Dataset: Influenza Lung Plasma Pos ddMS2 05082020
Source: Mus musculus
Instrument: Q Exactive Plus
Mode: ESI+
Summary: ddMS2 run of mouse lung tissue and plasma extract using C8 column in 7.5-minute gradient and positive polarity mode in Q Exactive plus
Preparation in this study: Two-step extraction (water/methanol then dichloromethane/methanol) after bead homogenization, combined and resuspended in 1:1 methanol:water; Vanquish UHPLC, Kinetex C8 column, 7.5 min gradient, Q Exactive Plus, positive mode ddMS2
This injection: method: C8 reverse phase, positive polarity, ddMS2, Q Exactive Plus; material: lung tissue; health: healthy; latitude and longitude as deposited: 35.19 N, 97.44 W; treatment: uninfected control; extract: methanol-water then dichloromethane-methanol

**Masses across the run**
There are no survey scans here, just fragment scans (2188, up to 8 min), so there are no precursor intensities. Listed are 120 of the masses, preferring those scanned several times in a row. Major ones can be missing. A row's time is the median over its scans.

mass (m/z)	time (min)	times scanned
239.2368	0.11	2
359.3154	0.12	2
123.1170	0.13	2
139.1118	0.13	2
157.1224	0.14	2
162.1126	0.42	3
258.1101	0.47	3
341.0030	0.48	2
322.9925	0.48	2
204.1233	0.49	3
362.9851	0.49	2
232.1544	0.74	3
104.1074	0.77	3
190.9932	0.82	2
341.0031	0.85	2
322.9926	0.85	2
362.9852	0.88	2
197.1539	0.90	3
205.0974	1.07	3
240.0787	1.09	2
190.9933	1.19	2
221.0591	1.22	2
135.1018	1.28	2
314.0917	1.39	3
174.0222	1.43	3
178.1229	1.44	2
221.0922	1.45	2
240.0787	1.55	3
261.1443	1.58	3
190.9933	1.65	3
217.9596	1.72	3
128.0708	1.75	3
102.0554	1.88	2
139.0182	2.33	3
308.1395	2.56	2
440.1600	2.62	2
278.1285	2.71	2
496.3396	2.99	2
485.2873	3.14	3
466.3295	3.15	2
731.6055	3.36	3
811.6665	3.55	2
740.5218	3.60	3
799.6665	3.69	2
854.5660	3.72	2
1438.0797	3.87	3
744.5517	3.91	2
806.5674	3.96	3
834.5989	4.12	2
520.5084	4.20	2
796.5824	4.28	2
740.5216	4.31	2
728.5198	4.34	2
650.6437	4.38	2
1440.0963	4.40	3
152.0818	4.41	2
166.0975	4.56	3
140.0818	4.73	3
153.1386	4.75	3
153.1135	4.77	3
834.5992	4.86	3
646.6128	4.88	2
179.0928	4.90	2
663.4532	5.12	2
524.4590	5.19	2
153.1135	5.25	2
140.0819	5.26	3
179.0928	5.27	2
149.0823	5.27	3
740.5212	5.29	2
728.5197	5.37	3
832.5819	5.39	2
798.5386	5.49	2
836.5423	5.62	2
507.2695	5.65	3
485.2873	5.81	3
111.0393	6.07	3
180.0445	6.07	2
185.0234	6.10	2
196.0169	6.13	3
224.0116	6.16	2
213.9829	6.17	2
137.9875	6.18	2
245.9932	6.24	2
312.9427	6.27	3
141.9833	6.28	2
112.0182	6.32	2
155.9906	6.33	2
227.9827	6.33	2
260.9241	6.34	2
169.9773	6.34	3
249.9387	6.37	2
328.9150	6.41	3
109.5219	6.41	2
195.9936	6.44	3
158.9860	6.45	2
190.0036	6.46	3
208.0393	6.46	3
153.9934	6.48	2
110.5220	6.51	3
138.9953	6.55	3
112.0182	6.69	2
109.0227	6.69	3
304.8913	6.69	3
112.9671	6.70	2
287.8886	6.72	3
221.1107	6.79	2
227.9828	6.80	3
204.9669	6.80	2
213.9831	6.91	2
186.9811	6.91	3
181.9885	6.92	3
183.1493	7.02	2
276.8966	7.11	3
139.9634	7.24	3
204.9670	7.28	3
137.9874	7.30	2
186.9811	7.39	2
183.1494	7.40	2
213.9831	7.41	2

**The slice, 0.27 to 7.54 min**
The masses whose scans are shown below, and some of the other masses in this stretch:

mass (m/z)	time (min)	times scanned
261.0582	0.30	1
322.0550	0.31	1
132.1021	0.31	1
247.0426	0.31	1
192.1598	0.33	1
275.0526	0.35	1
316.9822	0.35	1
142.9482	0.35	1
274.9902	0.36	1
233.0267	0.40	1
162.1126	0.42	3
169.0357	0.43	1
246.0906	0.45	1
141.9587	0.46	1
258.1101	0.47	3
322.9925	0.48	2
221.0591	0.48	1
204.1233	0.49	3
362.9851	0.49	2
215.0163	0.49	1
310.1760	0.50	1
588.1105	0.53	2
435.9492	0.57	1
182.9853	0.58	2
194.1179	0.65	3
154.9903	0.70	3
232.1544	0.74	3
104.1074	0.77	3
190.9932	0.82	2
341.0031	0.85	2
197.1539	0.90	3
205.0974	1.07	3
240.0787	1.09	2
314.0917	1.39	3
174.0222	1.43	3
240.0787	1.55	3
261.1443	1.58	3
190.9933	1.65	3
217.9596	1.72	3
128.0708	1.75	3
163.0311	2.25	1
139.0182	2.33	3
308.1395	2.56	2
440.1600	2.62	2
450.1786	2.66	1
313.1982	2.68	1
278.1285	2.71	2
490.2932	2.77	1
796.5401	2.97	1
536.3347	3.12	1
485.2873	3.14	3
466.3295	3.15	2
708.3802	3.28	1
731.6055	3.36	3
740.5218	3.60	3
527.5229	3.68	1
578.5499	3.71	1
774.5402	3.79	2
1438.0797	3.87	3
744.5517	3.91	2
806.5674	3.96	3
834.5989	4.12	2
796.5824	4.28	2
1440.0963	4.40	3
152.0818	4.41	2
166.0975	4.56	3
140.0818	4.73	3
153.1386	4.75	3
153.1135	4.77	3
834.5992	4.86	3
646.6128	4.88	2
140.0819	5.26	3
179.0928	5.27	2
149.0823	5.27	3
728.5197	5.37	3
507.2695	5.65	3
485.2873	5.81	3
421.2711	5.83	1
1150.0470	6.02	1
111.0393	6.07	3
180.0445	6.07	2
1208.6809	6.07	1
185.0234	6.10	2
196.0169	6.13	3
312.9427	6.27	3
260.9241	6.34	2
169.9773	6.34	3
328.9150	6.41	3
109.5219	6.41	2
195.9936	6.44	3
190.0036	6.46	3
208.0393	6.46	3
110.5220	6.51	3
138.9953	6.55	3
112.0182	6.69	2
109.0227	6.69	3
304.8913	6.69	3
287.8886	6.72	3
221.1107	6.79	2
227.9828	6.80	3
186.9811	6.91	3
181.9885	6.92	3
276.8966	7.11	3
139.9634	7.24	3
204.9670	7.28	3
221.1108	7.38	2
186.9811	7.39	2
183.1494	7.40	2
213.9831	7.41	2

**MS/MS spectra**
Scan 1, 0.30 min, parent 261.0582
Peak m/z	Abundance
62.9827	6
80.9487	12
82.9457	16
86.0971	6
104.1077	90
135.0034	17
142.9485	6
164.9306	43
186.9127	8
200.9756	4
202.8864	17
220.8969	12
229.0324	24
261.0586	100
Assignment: Best ion formula, uncertain: C8H14NaO8+. A better scan would help confirm this. Some main peaks are unassigned, so the spectrum may be mixed.

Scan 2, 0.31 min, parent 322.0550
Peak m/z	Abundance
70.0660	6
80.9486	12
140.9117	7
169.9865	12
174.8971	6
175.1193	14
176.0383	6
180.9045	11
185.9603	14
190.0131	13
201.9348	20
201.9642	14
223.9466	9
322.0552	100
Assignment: Reads as inorganic or metal-containing ion.

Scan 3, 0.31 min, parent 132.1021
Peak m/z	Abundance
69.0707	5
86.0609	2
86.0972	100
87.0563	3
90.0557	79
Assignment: Tentatively Leucine, CC(C)CC(N)C(=O)O or a related isomer (C6H13NO2, [M+H]+). Class: Carboxylic acids and derivatives.
Peak formulas, by exact mass:
  90.0557 = C3H8NO2+
  86.0972 = C5H12N+
  69.0707 = C5H9+

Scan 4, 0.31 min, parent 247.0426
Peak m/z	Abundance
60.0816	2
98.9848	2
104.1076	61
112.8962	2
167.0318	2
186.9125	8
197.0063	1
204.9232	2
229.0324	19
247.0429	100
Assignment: Ion formula C7H12NaO8+; adduct and structure open. A better scan would help confirm this.

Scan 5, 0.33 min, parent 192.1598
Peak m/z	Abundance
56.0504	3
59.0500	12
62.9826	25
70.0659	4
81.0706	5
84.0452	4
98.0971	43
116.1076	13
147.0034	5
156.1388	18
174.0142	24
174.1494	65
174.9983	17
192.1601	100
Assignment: [M+H]+ of C9H21NO3, probably Triisopropanolamine, CC(O)CN(CC(C)O)CC(C)O. Class: Organonitrogen compounds.
Peak formulas, by exact mass:
  192.1601 = C9H22NO3+ (precursor)
  174.1494 = C9H20NO2+
  156.1388 = C9H18NO+
  116.1076 = C6H14NO+
  98.0971 = C6H12N+
  84.0452 = C4H6NO+
  81.0706 = C6H9+
  70.0659 = C4H8N+
  59.0500 = C3H7O+
  56.0504 = C3H6N+
Candidates for C9H21NO3 [M+H]+, with the chance of each:
  Triisopropanolamine, CC(O)CN(CC(C)O)CC(C)O, p=0.84
  none of these, p=0.16

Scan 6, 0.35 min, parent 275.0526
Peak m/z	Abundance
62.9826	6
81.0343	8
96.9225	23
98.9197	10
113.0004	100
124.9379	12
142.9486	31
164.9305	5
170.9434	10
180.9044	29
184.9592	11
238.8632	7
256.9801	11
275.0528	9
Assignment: Tentatively COP(=O)(O)OC1C(O)C(O)C(O)C(O)C1O (C7H15O9P, [M+H]+). Some main peaks are unassigned, so the spectrum may be mixed.

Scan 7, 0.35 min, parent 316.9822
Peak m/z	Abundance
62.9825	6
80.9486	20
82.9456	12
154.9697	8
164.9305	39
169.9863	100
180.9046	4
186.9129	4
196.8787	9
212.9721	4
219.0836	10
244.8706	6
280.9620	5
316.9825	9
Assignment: Reads as inorganic or metal-containing ion.

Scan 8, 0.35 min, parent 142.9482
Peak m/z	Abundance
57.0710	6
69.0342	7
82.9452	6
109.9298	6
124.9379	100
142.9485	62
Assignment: Reads as inorganic or metal-containing ion.

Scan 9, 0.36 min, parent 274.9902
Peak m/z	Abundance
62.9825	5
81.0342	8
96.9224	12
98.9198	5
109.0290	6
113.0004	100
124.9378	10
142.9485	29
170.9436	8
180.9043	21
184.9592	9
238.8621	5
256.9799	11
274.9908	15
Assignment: Reads as inorganic or metal-containing ion.

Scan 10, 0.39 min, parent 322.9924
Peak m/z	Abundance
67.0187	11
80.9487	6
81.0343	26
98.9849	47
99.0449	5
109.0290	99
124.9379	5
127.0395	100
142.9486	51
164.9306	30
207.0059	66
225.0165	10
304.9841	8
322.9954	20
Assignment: Tentatively Fosfructose, O=P(O)(O)OCC1OC(O)(COP(=O)(O)O)C(O)C1O or a related isomer (C6H14O12P2, [M+H-H2O]+).
Peak formulas, by exact mass:
  322.9954 = C6H13O11P2+ (precursor)
  304.9841 = C6H11O10P2+
  225.0165 = C6H10O7P+
  127.0395 = C6H7O3+
  109.0290 = C6H5O2+
  99.0449 = C5H7O2+
  98.9849 = H4O4P+
  81.0343 = C5H5O+
  67.0187 = C4H3O+

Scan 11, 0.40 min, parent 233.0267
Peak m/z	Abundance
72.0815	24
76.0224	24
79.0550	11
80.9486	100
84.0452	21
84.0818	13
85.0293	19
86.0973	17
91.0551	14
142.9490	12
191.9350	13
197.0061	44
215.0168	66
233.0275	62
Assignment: Precursor loses H2O to 215.0168, 2 H2O to 197.0061. Low-mass fragments fit 91.0551 C7H7+, 79.0550 C6H7+.

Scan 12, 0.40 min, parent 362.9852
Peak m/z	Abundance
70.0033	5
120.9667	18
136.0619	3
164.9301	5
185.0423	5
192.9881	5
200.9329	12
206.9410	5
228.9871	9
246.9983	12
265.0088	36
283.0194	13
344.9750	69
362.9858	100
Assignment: Ion C6H14NaO12P2+, likely [M+Na]+ of C6H14O12P2; structure open.

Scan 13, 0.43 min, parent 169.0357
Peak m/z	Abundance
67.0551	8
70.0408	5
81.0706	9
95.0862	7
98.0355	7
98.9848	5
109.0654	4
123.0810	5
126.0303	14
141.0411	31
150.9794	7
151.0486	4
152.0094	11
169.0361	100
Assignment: [M+H]+ of C5H4N4O3, probably Uric acid, O=c1[nH]c(=O)c2[nH]c(O)nc2[nH]1.
Peak formulas, by exact mass:
  169.0361 = C5H5N4O3+ (precursor)
  141.0411 = C4H5N4O2+
  126.0303 = C4H4N3O2+
  98.0355 = C3H4N3O+
Candidates for C5H4N4O3 [M+H]+, with the chance of each:
  Uric acid, O=c1[nH]c(=O)c2[nH]c(O)nc2[nH]1, p=0.81
  2,4-dihydro-1H-pyrazolo[4,3-d]pyrimidine-3,5,7-trione, O=c1[nH]c(=O)c2[nH][nH]c(=O)c2[nH]1, p=0.04
  3-hydroxy-7,9-dihydropurine-2,8-dione, O=c1[nH]c2cnc(=O)n(O)c2[nH]1, p=0.04
  none of these, p=0.11

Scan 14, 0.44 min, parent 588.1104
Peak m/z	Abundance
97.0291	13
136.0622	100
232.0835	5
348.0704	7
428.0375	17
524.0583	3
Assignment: [M+H]+ of C17H27N5O14P2; probably CCOC1OC(COP(=O)(O)OP(=O)(O)OCC2OC(n3cnc4c(N)ncnc43)C(O)C2O)C(O)C1O or a near isomer. Class: Purine nucleotides.
Peak formulas, by exact mass:
  97.0291 = C5H5O2+

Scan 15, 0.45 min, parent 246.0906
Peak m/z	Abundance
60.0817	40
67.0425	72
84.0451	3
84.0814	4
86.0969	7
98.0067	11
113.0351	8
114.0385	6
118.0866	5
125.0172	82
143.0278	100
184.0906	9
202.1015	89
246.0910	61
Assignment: Ion C9H16N3O3S+, likely [M]+ of C9H16N3O3S; structure open. Class: Carboxylic acids and derivatives.
Peak formulas, by exact mass:
  246.0910 = C9H16N3O3S+ (precursor)
  202.1015 = C8H16N3OS+
  184.0906 = C8H14N3S+
  143.0278 = C5H7N2OS+
  125.0172 = C5H5N2S+
  118.0866 = C5H12NO2+
  114.0385 = C5H8NS+
  113.0351 = C4H5N2O2+
  98.0067 = C4H4NS+
  86.0969 = C5H12N+
  60.0817 = C3H10N+
Candidates, with the chance of each:
  C[N+](C)(C)C(C(=O)[O-])C(O)c1c[nH]c(=S)[nH]1 as [M+H]+, p=0.27
  C[N+](C)(C)C(Cc1cnc(SO)[nH]1)C(=O)O as [M]+, p=0.21
  none of these, p=0.52

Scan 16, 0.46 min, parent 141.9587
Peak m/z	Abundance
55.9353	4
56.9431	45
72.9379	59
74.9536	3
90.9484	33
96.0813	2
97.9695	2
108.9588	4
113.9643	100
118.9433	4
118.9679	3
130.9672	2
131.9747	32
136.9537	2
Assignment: Reads as inorganic or metal-containing ion.

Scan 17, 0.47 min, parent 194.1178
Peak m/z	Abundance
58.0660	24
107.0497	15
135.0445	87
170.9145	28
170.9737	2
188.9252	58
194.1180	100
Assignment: Tentatively (4-carboxyphenyl)methyl-trimethylazanium, C[N+](C)(C)Cc1ccc(C(=O)O)cc1 or a related isomer (C11H16NO2, [M]+). Class: Benzene and substituted derivatives.
Peak formulas, by exact mass:
  194.1180 = C11H16NO2+ (precursor)
  135.0445 = C8H7O2+
  107.0497 = C7H7O+
  58.0660 = C3H8N+
Candidates for C11H16NO2 [M]+, with the chance of each:
  (4-carboxyphenyl)methyl-trimethylazanium, C[N+](C)(C)Cc1ccc(C(=O)O)cc1, p=0.46
  (3-carboxyphenyl)methyl-trimethylazanium, C[N+](C)(C)Cc1cccc(C(=O)O)c1, p=0.03
  none of these, p=0.51

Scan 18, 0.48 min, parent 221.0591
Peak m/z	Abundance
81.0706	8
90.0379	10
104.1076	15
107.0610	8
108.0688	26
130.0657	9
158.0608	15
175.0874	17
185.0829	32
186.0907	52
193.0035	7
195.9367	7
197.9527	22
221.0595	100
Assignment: Ion C10H10ClN4+, likely [M+H]+ of C10H9ClN4; structure open. A better scan would help confirm this.
Peak formulas, by exact mass:
  221.0595 = C10H10ClN4+ (precursor)
  186.0907 = C10H10N4+•
  185.0829 = C10H9N4+
  130.0657 = C9H8N+
  108.0688 = C6H8N2+•
  107.0610 = C6H7N2+
  81.0706 = C6H9+

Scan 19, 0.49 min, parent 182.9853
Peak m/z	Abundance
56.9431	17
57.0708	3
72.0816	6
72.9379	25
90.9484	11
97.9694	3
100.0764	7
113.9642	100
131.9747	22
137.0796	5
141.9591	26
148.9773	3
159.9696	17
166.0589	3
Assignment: Reads as inorganic or metal-containing ion.

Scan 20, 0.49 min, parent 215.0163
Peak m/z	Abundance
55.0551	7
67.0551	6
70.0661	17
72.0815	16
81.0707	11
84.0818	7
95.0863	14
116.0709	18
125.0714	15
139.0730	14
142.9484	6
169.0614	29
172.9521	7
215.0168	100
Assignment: Unknown.

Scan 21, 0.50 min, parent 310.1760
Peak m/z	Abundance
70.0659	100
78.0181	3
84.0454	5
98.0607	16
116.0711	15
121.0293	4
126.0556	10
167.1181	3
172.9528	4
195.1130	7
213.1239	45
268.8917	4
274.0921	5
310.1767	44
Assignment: [M+H]+ of C15H23N3O4; probably Pro-Pro-Pro, O=C(O)C1CCCN1C(=O)C1CCCN1C(=O)C1CCCN1 or a near isomer.
Peak formulas, by exact mass:
  310.1767 = C15H24N3O4+ (precursor)
  213.1239 = C10H17N2O3+
  195.1130 = C10H15N2O2+
  126.0556 = C6H8NO2+
  116.0711 = C5H10NO2+
  98.0607 = C5H8NO+
  84.0454 = C4H6NO+
  70.0659 = C4H8N+

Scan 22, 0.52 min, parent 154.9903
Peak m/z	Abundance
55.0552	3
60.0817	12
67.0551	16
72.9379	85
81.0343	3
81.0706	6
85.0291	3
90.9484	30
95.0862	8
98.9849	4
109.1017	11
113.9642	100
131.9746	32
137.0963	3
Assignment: Reads as inorganic or metal-containing ion.

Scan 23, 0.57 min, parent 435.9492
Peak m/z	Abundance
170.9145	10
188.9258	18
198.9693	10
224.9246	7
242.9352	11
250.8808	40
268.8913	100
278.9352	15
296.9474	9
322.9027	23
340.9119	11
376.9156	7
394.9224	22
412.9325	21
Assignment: Reads as inorganic or metal-containing ion.

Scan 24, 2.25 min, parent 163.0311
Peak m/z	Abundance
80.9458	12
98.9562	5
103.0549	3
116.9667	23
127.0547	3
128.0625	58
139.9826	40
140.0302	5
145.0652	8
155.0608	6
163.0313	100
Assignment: Ion formula C10H8Cl+; adduct and structure open. A better scan would help confirm this.

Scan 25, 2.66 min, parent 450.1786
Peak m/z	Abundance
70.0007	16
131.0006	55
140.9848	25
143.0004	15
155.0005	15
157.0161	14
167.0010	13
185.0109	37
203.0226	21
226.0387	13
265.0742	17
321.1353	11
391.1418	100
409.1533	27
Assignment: Not annotated.

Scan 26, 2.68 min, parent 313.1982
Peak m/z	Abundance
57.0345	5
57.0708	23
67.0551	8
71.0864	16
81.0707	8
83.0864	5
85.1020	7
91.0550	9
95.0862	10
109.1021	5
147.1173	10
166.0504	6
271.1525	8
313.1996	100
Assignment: Ion C15H30NaO5+, likely [M+Na]+ of C15H30O5; structure open. This ion alone may not settle the call.
Peak formulas, by exact mass:
  313.1996 = C15H30NaO5+ (precursor)
  271.1525 = C12H24NaO5+
  147.1173 = C11H15+
  109.1021 = C8H13+
  95.0862 = C7H11+
  91.0550 = C7H7+
  85.1020 = C6H13+
  83.0864 = C6H11+
  81.0707 = C6H9+
  71.0864 = C5H11+
  67.0551 = C5H7+
  57.0708 = C4H9+
  57.0345 = C3H5O+

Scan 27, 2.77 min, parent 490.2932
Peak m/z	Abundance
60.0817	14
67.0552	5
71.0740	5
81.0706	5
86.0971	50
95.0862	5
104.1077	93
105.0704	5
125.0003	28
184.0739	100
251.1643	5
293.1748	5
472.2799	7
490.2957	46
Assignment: Probably LPC 16:3, C24H44NO7P, as [M+H]+.
Peak formulas, by exact mass:
  490.2957 = C24H45NO7P+ (precursor)
  184.0739 = C5H15NO4P+
  125.0003 = C2H6O4P+
  105.0704 = C8H9+
  104.1077 = C5H14NO+
  95.0862 = C7H11+
  86.0971 = C5H12N+
  81.0706 = C6H9+
  67.0552 = C5H7+
  60.0817 = C3H10N+

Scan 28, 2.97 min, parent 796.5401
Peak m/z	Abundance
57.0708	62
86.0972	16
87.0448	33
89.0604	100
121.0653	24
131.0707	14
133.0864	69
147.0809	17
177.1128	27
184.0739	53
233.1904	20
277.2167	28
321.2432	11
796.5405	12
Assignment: Low-mass fragments fit 121.0653 C8H9O+, 89.0604 C4H9O2+, 87.0448 C4H7O2+, 86.0972 C5H12N+, 57.0708 C4H9+. Often a marker: 89.0604 (polyethylene glycol unit); isomers are possible.

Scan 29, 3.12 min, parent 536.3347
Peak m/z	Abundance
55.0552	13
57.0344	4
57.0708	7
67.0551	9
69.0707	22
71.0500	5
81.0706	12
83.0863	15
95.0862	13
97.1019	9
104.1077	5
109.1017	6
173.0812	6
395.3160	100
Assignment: Ion formula C26H51NO8P+; adduct and structure open.

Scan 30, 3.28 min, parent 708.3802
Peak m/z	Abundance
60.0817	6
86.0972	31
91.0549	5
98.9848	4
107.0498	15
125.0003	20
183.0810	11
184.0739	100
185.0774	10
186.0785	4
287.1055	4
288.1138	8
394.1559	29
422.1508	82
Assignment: Low-mass fragments fit 107.0498 C7H7O+, 91.0549 C7H7+, 86.0972 C5H12N+, 60.0817 C3H10N+.

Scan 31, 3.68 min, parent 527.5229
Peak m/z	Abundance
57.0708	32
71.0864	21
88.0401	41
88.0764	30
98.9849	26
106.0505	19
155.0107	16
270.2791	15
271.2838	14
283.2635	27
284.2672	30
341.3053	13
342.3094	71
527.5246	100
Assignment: Best ion formula, uncertain: C33H68NO3+. What was isolated is the M+1 isotope of that ion.

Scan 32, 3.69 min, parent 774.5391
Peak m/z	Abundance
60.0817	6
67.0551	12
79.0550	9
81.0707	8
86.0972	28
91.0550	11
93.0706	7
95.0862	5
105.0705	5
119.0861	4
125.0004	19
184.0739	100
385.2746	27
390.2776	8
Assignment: Best ion formula, uncertain: C45H77NO7P+. Class: Glycerophospholipids. A better scan would help confirm this.
Peak formulas, by exact mass:
  390.2776 = C20H41NO4P+
  184.0739 = C5H15NO4P+
  125.0004 = C2H6O4P+
  119.0861 = C9H11+
  105.0705 = C8H9+
  95.0862 = C7H11+
  93.0706 = C7H9+
  91.0550 = C7H7+
  86.0972 = C5H12N+
  81.0707 = C6H9+
  79.0550 = C6H7+
  67.0551 = C5H7+
  60.0817 = C3H10N+

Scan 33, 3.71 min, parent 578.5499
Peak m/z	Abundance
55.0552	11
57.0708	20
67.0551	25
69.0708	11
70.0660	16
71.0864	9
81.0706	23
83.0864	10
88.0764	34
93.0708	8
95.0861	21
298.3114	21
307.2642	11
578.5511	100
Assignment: Ion C37H72NO3+, likely [M]+ of C37H72NO3; structure open.
Peak formulas, by exact mass:
  578.5511 = C37H72NO3+ (precursor)
  307.2642 = C20H35O2+
  298.3114 = C19H40NO+
  95.0861 = C7H11+
  93.0708 = C7H9+
  88.0764 = C4H10NO+
  83.0864 = C6H11+
  81.0706 = C6H9+
  71.0864 = C5H11+
  70.0660 = C4H8N+
  69.0708 = C5H9+
  67.0551 = C5H7+
  57.0708 = C4H9+
  55.0552 = C4H7+
Candidates for C37H72NO3 [M]+, with the chance of each:
  CCCCCC=CCC=CCCCCCCCC(=O)OCC[N+](C)(CCO)CCCCCCCCCCCCCC (in silico), p=0.15
  none of these, p=0.85

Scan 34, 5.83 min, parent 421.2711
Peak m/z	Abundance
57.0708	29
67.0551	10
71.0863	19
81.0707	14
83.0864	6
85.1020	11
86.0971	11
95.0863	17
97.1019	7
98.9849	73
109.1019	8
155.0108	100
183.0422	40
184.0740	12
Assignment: Low-mass fragments fit 109.1019 C8H13+, 97.1019 C7H13+, 95.0863 C7H11+, 86.0971 C5H12N+, 85.1020 C6H13+, 83.0864 C6H11+, 81.0707 C6H9+, 71.0863 C5H11+, 67.0551 C5H7+, 57.0708 C4H9+.

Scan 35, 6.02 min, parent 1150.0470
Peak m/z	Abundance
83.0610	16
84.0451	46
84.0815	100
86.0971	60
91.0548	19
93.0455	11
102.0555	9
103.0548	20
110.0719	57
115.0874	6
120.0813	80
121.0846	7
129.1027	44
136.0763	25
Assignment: Low-mass fragments fit 136.0763 C8H10NO+, 129.1027 C6H13N2O+, 120.0813 C8H10N+, 115.0874 C5H11N2O+, 110.0719 C5H8N3+, 103.0548 C8H7+, 102.0555 C4H8NO2+, 93.0455 C5H5N2+, 91.0548 C7H7+, 86.0971 C5H12N+, 84.0815 C5H10N+, 84.0451 C4H6NO+, 83.0610 C4H7N2+. Often a marker: 136.0763 (tyrosine immonium), 120.0813 (phenylalanine immonium), 110.0719 (histidine immonium); isomers are possible.

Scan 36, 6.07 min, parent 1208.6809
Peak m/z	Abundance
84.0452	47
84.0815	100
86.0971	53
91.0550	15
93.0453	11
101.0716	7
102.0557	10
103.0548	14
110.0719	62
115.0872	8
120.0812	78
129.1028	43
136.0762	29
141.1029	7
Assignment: Low-mass fragments fit 141.1029 C7H13N2O+, 136.0762 C8H10NO+, 129.1028 C6H13N2O+, 120.0812 C8H10N+, 115.0872 C5H11N2O+, 110.0719 C5H8N3+, 103.0548 C8H7+, 102.0557 C4H8NO2+, 101.0716 C4H9N2O+, 93.0453 C5H5N2+, 91.0550 C7H7+, 86.0971 C5H12N+, 84.0815 C5H10N+, 84.0452 C4H6NO+. Often a marker: 136.0762 (tyrosine immonium), 120.0812 (phenylalanine immonium), 110.0719 (histidine immonium); isomers are possible.

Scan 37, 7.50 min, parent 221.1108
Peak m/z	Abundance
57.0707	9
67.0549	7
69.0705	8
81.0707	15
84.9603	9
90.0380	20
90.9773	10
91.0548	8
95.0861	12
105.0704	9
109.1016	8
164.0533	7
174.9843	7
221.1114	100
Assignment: [M+H]+ of C12H16N2S, probably Xylazine, Cc1cccc(C)c1NC1=NCCCS1. Class: Benzene and substituted derivatives.
Peak formulas, by exact mass:
  221.1114 = C12H17N2S+ (precursor)
  164.0533 = C9H10NS+
  109.1016 = C8H13+
  105.0704 = C8H9+ (*c1c(C)cccc1C)
  95.0861 = C7H11+
  91.0548 = C7H7+
  90.0380 = C3H8NS+
  81.0707 = C6H9+
  69.0705 = C5H9+
  67.0549 = C5H7+
  57.0707 = C4H9+
Candidates for C12H16N2S [M+H]+, with the chance of each:
  Xylazine, Cc1cccc(C)c1NC1=NCCCS1, p=0.88
  none of these, p=0.12

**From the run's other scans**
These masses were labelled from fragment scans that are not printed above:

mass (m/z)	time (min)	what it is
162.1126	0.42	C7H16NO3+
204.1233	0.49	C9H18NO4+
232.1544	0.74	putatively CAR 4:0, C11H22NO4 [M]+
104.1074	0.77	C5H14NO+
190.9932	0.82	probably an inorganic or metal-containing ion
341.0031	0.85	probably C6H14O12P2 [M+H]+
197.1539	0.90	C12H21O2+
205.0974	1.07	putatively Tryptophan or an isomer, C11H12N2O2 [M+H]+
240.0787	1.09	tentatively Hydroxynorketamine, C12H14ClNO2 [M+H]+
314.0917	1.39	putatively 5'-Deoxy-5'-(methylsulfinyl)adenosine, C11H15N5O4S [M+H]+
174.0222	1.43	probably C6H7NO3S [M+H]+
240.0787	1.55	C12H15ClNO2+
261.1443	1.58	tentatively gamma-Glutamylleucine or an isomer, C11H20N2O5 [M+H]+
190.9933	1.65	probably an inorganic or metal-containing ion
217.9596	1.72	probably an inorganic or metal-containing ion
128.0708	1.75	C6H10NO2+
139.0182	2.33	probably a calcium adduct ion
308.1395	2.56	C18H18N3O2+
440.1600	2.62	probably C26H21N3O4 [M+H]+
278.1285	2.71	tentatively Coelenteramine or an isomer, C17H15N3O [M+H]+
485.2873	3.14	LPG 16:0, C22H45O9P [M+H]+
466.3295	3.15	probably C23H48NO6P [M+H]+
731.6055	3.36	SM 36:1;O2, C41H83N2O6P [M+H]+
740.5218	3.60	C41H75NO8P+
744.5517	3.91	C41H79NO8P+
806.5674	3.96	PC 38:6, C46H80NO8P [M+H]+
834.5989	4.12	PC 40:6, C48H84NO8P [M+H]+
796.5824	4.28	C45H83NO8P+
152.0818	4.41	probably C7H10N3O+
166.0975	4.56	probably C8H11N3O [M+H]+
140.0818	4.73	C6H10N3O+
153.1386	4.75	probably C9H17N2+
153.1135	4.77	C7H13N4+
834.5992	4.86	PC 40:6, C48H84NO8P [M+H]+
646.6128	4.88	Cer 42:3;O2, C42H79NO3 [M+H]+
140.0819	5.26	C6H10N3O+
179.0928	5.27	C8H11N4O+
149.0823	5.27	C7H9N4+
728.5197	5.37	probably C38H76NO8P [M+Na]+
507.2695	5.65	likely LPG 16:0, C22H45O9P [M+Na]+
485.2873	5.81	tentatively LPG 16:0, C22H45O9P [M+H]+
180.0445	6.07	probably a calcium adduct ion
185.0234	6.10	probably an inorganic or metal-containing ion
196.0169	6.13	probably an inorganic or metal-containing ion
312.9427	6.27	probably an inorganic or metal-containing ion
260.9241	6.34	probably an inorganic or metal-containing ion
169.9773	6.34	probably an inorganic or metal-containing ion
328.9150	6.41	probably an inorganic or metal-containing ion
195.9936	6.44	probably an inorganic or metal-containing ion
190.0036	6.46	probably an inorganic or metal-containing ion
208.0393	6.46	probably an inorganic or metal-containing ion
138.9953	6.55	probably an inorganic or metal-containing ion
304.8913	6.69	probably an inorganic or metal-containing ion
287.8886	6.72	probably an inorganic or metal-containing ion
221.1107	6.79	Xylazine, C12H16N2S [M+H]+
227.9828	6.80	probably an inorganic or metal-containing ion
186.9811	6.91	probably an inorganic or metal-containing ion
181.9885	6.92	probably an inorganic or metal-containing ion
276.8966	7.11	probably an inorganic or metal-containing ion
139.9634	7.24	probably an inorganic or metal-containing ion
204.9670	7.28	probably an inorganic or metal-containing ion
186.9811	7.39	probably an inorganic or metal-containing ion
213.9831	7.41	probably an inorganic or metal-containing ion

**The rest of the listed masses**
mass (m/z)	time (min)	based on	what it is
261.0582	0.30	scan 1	tentatively C8H14NaO8+ (the spectrum may be mixed)
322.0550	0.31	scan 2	probably an inorganic or metal-containing ion
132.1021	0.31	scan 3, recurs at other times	tentatively Leucine or an isomer, C6H13NO2 [M+H]+ (perhaps background, or a peak's tail)
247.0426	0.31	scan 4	probably C7H12NaO8+
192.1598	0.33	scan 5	likely Triisopropanolamine, C9H21NO3 [M+H]+, usually a lab contaminant
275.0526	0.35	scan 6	tentatively COP(=O)(O)OC1C(O)C(O)C(O)C(O)C1O, C7H15O9P [M+H]+ (the spectrum may be mixed)
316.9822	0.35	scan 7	probably an inorganic or metal-containing ion
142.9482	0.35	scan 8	probably an inorganic or metal-containing ion
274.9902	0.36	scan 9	probably an inorganic or metal-containing ion
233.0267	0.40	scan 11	unlabelled
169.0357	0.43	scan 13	likely Uric acid, C5H4N4O3 [M+H]+
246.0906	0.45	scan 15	probably C9H16N3O3S [M]+
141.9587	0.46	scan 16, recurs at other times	probably an inorganic or metal-containing ion (perhaps background, or a peak's tail)
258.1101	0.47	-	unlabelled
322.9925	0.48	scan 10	tentatively Fosfructose or an isomer, C6H14O12P2 [M+H-H2O]+
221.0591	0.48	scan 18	probably C10H9ClN4 [M+H]+
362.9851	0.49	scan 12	probably C6H14O12P2 [M+Na]+
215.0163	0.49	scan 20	unlabelled
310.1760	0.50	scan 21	likely Pro-Pro-Pro or an isomer, C15H23N3O4 [M+H]+
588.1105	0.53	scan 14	likely CCOC1OC(COP(=O)(O)OP(=O)(O)OCC2OC(n3cnc4c(N)ncnc43)C(O)C2O)C(O)C1O or an isomer, C17H27N5O14P2 [M+H]+
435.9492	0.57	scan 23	probably an inorganic or metal-containing ion
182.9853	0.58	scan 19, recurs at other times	probably an inorganic or metal-containing ion (perhaps background, or a peak's tail)
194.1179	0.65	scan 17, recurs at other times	tentatively (4-carboxyphenyl)methyl-trimethylazanium or an isomer, C11H16NO2 [M]+, usually a lab contaminant (perhaps background, or a peak's tail)
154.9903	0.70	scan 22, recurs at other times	probably an inorganic or metal-containing ion (perhaps background, or a peak's tail)
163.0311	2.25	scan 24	probably C10H8Cl+
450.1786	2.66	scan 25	unlabelled
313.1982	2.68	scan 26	probably C15H30O5 [M+Na]+
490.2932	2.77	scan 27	likely LPC 16:3, C24H44NO7P [M+H]+
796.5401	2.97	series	probably a PEG-type polymer or detergent, one of a series with steps of C2H4O
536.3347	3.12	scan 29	probably C26H51NO8P+
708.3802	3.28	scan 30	unlabelled
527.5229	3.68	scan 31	perhaps an isotope peak of C33H68NO3+
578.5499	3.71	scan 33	probably C37H72NO3 [M]+
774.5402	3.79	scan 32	tentatively C45H77NO7P+
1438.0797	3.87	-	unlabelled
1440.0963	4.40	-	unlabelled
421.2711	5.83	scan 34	unlabelled
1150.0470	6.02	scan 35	unlabelled
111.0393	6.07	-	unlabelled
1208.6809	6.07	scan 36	unlabelled
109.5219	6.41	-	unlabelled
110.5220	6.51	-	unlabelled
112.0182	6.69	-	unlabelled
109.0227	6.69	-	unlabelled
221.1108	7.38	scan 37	likely Xylazine, C12H16N2S [M+H]+
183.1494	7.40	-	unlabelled